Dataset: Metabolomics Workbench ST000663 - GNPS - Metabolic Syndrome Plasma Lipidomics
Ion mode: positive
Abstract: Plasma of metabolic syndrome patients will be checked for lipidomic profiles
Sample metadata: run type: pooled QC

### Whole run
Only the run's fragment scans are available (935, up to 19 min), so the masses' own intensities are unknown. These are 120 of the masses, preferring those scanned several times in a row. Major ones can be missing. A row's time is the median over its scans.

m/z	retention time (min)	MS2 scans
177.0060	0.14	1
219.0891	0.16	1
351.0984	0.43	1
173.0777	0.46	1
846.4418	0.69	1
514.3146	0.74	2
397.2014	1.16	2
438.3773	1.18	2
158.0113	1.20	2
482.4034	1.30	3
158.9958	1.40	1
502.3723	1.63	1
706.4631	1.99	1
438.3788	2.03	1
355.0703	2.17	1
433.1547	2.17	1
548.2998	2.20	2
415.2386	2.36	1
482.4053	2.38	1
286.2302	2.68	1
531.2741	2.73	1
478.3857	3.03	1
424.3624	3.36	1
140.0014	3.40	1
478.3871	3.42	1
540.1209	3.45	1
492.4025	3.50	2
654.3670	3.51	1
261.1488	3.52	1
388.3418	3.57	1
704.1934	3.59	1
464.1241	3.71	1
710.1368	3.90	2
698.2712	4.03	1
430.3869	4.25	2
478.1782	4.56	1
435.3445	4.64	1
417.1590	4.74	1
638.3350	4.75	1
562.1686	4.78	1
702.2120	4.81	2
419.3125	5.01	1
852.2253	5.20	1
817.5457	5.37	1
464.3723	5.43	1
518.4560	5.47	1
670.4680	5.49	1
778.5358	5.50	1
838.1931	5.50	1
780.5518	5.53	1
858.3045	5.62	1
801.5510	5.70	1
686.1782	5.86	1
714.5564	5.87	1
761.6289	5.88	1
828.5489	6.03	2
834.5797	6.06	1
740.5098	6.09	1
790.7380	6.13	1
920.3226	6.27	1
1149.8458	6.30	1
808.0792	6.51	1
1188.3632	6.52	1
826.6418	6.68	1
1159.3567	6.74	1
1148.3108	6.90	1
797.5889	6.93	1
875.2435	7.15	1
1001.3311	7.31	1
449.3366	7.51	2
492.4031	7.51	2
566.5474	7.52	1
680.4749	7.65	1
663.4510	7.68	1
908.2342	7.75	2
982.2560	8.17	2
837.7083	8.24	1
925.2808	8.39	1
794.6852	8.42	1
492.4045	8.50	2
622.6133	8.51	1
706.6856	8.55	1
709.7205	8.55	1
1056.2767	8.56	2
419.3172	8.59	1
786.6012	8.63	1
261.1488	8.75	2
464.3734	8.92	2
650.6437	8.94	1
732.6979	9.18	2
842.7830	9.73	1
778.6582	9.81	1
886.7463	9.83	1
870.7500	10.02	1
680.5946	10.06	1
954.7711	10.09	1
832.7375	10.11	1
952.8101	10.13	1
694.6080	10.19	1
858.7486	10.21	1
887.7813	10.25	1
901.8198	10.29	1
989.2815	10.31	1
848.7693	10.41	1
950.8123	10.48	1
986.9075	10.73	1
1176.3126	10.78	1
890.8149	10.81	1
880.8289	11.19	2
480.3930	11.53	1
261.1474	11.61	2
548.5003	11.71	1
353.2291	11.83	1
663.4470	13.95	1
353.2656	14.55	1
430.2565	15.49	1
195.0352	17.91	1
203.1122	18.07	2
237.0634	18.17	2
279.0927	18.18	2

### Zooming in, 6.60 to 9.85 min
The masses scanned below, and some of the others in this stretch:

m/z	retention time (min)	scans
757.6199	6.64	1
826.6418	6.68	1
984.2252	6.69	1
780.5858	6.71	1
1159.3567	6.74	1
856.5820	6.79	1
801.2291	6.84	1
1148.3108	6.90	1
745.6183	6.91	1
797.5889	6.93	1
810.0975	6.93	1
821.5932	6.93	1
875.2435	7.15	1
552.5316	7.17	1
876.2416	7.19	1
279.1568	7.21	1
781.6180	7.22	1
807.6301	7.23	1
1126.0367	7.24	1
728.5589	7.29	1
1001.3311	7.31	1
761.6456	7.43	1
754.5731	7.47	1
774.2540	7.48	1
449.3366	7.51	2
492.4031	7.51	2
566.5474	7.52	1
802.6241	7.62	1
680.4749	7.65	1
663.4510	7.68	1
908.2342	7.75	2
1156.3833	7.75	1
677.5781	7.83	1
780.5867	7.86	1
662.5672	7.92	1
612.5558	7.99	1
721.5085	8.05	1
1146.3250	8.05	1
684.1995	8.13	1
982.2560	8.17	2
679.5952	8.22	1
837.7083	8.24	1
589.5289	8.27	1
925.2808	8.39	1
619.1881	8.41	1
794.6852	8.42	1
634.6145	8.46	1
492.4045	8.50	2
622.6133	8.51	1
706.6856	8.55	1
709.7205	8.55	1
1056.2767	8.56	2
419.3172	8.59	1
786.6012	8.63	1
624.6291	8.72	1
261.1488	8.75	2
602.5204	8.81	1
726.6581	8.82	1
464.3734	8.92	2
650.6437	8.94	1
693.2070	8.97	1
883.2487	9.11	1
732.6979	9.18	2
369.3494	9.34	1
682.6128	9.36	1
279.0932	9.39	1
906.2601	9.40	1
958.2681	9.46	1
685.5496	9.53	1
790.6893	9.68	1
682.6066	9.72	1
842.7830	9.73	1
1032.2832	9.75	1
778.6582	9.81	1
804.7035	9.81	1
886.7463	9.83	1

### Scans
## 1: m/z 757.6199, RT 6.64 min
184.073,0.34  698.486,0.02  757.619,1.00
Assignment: Level 3: SM 38:2;O2 | C43H85N2O6P | [M+H]+.
Peak assignments: 757.619 = C43H86N2O6P+ precursor; 184.073 = C5H15NO4P+

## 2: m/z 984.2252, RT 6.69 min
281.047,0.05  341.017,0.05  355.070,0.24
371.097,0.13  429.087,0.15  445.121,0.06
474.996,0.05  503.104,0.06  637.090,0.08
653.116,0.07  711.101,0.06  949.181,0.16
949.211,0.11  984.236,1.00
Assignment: Likely siloxane background ion.

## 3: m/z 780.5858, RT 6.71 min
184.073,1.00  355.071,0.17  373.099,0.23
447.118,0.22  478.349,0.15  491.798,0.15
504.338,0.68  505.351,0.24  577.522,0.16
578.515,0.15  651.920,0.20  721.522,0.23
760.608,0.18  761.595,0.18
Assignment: Best ion formula, uncertain: C45H83NO7P+.
Peak assignments: 721.522 = C42H74O7P+ loss of C3H9N; 578.515 = C36H68NO4+; 184.073 = C5H15NO4P+

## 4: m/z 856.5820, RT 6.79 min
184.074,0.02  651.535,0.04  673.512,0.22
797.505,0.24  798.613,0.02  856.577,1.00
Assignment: C48H84NNaO8P+; most likely C48H84NO8P as [M+Na]+. No structure assigned. Likely class: Glycerophospholipids.
Peak assignments: 856.577 = C48H84NNaO8P+ precursor; 797.505 = C45H75NaO8P+ loss of C3H9N

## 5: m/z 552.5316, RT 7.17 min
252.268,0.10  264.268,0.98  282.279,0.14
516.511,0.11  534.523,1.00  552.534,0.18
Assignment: [M+H]+ of Cer 18:1;O2/17:0, C35H69NO3 (rule-based lipid annotation).
Peak assignments: 552.534 = C35H70NO3+ precursor; 534.523 = C35H68NO2+ loss of H2O; 516.511 = C35H66NO+ loss of 2 H2O; 282.279 = C18H36NO+; 264.268 = C18H34N+; 252.268 = C17H34N+

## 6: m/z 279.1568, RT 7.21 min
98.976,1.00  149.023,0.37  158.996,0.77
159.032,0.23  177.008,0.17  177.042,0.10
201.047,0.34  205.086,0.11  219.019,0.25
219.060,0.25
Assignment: Likely calcium adduct ion: CaC10H27N2O4+.

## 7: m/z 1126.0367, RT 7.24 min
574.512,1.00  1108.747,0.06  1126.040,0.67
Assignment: Comes out with scan 5, and the two masses fit one molecule, C35H69NO3, as [M+H]+ there and [2M+Na]+ here. That would make the ion C70H138N2NaO6+.

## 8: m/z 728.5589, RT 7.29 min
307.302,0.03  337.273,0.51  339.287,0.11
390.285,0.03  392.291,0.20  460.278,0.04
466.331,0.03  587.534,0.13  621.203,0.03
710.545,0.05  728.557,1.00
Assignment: Tentatively the lipid PE O-36:3 (C41H78NO7P, [M+H]+).
Peak assignments: 728.557 = C41H79NO7P+ precursor; 710.545 = C41H77NO6P+ loss of H2O; 466.331 = C23H49NO6P+; 392.291 = C20H43NO4P+; 339.287 = C21H39O3+; 337.273 = C21H37O3+; 307.302 = C21H39O+

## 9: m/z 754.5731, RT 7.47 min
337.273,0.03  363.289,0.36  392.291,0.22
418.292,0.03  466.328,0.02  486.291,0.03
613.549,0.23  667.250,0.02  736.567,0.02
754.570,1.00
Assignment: Tentatively the lipid PE O-38:4 (C43H80NO7P, [M+H]+).
Peak assignments: 754.570 = C43H81NO7P+ precursor; 736.567 = C43H79NO6P+ loss of H2O; 466.328 = C23H49NO6P+; 392.291 = C20H43NO4P+; 363.289 = C23H39O3+; 337.273 = C21H37O3+

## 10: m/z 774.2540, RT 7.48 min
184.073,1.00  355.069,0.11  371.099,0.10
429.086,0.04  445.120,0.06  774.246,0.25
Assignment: Likely siloxane background ion. This scan alone may not settle the call.

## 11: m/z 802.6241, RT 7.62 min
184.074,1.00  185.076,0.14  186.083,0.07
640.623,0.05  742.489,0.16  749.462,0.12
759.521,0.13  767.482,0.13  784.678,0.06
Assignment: C45H89NO8P+; most likely C45H88NO8P as [M+H]+. No structure assigned. This scan alone may not settle the call.
Peak assignments: 640.623 = C40H82NO4+ loss of C5H7O4P; 184.074 = C5H15NO4P+

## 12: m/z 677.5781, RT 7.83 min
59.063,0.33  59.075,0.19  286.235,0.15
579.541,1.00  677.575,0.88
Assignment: Best ion formula, uncertain: C39H78N2NaO5+.
Peak assignments: 677.575 = C39H78N2NaO5+ precursor; 286.235 = C16H32NO3+

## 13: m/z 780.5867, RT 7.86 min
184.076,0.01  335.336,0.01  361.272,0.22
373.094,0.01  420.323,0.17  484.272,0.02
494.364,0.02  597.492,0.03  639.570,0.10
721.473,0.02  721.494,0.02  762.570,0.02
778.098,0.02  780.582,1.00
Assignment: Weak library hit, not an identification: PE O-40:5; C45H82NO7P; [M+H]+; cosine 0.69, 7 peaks. No formula scored well. Mass differences fit C2H8NO4P to 639.570.

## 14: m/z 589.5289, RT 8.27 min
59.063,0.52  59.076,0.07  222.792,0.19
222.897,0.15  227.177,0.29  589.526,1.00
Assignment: The ion is C37H69N2O3+. Another ion of the same compound would help confirm this.

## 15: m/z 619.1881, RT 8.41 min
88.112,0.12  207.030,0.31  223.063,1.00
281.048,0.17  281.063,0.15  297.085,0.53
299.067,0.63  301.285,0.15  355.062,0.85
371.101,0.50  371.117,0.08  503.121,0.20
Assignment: Likely siloxane background ion. This scan alone may not settle the call.

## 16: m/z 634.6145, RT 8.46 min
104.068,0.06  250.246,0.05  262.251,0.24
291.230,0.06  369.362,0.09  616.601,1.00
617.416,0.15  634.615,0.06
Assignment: C41H80NO3+; most likely C41H79NO3 as [M+H]+. No structure assigned. This scan alone may not settle the call.
Peak assignments: 634.615 = C41H80NO3+ precursor; 616.601 = C41H78NO2+ loss of H2O; 291.230 = C19H31O2+; 262.251 = C18H32N+

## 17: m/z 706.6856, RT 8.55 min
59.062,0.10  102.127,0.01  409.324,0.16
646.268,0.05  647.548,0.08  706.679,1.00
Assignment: Best ion formula, uncertain: C49H88NO+. Another ion of the same compound would help confirm this.

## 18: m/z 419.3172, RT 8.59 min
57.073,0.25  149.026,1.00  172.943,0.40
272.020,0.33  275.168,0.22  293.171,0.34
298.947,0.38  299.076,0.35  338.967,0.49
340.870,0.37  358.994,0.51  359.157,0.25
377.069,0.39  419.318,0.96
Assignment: The ion is C26H43O4+. This scan alone may not settle the call. Some main peaks are unassigned, so the spectrum may be mixed.

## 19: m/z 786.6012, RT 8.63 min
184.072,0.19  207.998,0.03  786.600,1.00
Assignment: Best ion formula, uncertain: C44H85NO8P+. Likely class: Glycerophospholipids.
Peak assignments: 786.600 = C44H85NO8P+ precursor; 184.072 = C5H15NO4P+

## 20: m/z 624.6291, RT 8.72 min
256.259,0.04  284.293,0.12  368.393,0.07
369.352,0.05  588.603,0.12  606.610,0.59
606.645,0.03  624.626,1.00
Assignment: The ion is C40H82NO3+. This scan alone may not settle the call.

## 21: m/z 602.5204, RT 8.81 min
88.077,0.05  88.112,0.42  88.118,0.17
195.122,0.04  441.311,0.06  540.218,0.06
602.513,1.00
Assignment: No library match. No formula scored well. Fragments with one fitting formula: 88.112 C5H14N+, 88.077 C4H10NO+.

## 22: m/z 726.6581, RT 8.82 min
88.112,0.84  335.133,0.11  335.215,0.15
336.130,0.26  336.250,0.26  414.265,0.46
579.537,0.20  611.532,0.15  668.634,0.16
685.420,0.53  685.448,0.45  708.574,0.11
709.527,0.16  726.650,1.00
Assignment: Best ion formula, uncertain: C44H88NO6+.

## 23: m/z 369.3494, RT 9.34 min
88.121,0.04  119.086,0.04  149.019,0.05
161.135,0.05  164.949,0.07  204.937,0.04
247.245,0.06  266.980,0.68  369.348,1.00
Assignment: The ion is C27H45+. This scan alone may not settle the call.

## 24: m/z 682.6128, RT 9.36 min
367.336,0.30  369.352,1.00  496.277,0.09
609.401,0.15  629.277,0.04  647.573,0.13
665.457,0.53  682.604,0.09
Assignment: Best ion formula, uncertain: C45H80NO3+. Another ion of the same compound would help confirm this.
Peak assignments: 647.573 = C45H75O2+ loss of H2O + NH3; 369.352 = C27H45+; 367.336 = C27H43+

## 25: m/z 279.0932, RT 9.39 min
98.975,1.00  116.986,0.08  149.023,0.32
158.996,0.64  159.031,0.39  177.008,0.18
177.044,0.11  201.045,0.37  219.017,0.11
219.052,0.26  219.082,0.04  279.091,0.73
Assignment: The ion is C18H16OP+. Some main peaks are unassigned, so the spectrum may be mixed.

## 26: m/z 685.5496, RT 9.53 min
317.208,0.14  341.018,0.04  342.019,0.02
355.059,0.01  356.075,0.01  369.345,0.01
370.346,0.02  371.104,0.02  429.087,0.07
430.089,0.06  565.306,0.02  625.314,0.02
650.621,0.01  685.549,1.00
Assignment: Best ion formula, uncertain: C45H74NaO3+. This scan alone may not settle the call.

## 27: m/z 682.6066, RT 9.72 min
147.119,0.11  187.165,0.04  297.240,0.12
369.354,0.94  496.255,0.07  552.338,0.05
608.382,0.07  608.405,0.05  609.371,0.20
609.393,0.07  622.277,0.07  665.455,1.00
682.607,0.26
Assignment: Best ion formula, uncertain: C45H80NO3+. This scan alone may not settle the call.

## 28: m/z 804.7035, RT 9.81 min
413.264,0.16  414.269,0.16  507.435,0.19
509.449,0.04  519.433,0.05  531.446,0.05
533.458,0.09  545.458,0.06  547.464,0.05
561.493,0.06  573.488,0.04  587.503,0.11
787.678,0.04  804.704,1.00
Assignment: The ion is C50H94NO6+.

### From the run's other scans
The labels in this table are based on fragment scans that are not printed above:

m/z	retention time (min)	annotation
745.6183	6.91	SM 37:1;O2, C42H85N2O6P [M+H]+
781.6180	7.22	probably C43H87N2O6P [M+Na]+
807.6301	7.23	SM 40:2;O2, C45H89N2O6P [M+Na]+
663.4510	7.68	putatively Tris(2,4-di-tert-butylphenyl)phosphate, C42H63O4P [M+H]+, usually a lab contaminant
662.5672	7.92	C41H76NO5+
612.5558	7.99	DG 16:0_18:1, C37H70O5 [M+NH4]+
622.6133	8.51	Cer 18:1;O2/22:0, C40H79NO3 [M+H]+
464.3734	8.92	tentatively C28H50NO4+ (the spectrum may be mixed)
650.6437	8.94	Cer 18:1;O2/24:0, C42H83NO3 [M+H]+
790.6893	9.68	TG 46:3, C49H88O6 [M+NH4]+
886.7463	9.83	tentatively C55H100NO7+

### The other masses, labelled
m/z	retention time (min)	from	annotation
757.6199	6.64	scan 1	SM 38:2;O2, C43H85N2O6P [M+H]+
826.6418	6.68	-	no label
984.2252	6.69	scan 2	probably a siloxane background ion
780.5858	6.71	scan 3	tentatively C45H83NO7P+
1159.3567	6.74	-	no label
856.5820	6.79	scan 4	probably C48H84NO8P [M+Na]+
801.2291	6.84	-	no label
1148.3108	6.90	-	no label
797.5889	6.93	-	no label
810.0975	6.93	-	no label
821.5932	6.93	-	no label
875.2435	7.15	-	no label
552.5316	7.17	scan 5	Cer 18:1;O2/17:0, C35H69NO3 [M+H]+
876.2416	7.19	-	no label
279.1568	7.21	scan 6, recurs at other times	probably a calcium adduct ion (perhaps background, or a peak's tail)
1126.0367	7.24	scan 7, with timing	probably [2M+Na]+ of the molecule that gives 552.5316 (Cer 18:1;O2/17:0)
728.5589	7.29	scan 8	tentatively PE O-36:3, C41H78NO7P [M+H]+
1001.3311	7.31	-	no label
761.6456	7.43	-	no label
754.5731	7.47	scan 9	tentatively PE O-38:4, C43H80NO7P [M+H]+
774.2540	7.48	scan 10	probably a siloxane background ion
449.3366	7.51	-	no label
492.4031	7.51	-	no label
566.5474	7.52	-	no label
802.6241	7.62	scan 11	probably C45H88NO8P [M+H]+
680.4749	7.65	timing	probably [M+NH4]+ of the molecule that gives 663.4510 (putatively Tris(2,4-di-tert-butylphenyl)phosphate), usually a lab contaminant
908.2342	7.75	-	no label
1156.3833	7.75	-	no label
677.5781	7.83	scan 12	tentatively C39H78N2NaO5+
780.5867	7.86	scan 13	no label
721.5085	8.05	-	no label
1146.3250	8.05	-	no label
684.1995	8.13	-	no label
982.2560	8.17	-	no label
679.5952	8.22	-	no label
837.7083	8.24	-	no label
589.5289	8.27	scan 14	probably C37H69N2O3+
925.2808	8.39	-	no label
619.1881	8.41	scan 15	probably a siloxane background ion
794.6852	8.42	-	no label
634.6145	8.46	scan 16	probably C41H79NO3 [M+H]+
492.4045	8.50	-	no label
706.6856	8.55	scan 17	tentatively C49H88NO+
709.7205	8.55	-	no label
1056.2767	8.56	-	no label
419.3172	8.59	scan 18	probably C26H43O4+ (the spectrum may be mixed)
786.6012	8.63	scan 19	tentatively C44H85NO8P+
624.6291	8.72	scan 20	probably C40H82NO3+
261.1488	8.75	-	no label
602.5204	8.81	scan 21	no label
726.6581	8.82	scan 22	tentatively C44H88NO6+
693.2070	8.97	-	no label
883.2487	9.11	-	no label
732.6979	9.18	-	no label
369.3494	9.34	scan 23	probably C27H45+
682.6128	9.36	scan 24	tentatively C45H80NO3+
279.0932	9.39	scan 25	probably C18H16OP+ (the spectrum may be mixed)
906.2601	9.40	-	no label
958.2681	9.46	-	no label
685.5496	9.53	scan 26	tentatively C45H74NaO3+
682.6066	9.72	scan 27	tentatively C45H80NO3+
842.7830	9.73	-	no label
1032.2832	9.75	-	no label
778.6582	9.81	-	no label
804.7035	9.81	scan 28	probably C50H94NO6+

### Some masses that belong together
- At 7.17 min, 2 masses probably come from one molecule, Cer 18:1;O2/17:0 (C35H69NO3): 552.5316 [M+H]+ and 1126.0367 [2M+Na]+.
- At 7.68 min, 2 masses probably come from one molecule, putatively Tris(2,4-di-tert-butylphenyl)phosphate (C42H63O4P), usually a lab contaminant: 663.4510 [M+H]+ and 680.4749 [M+NH4]+.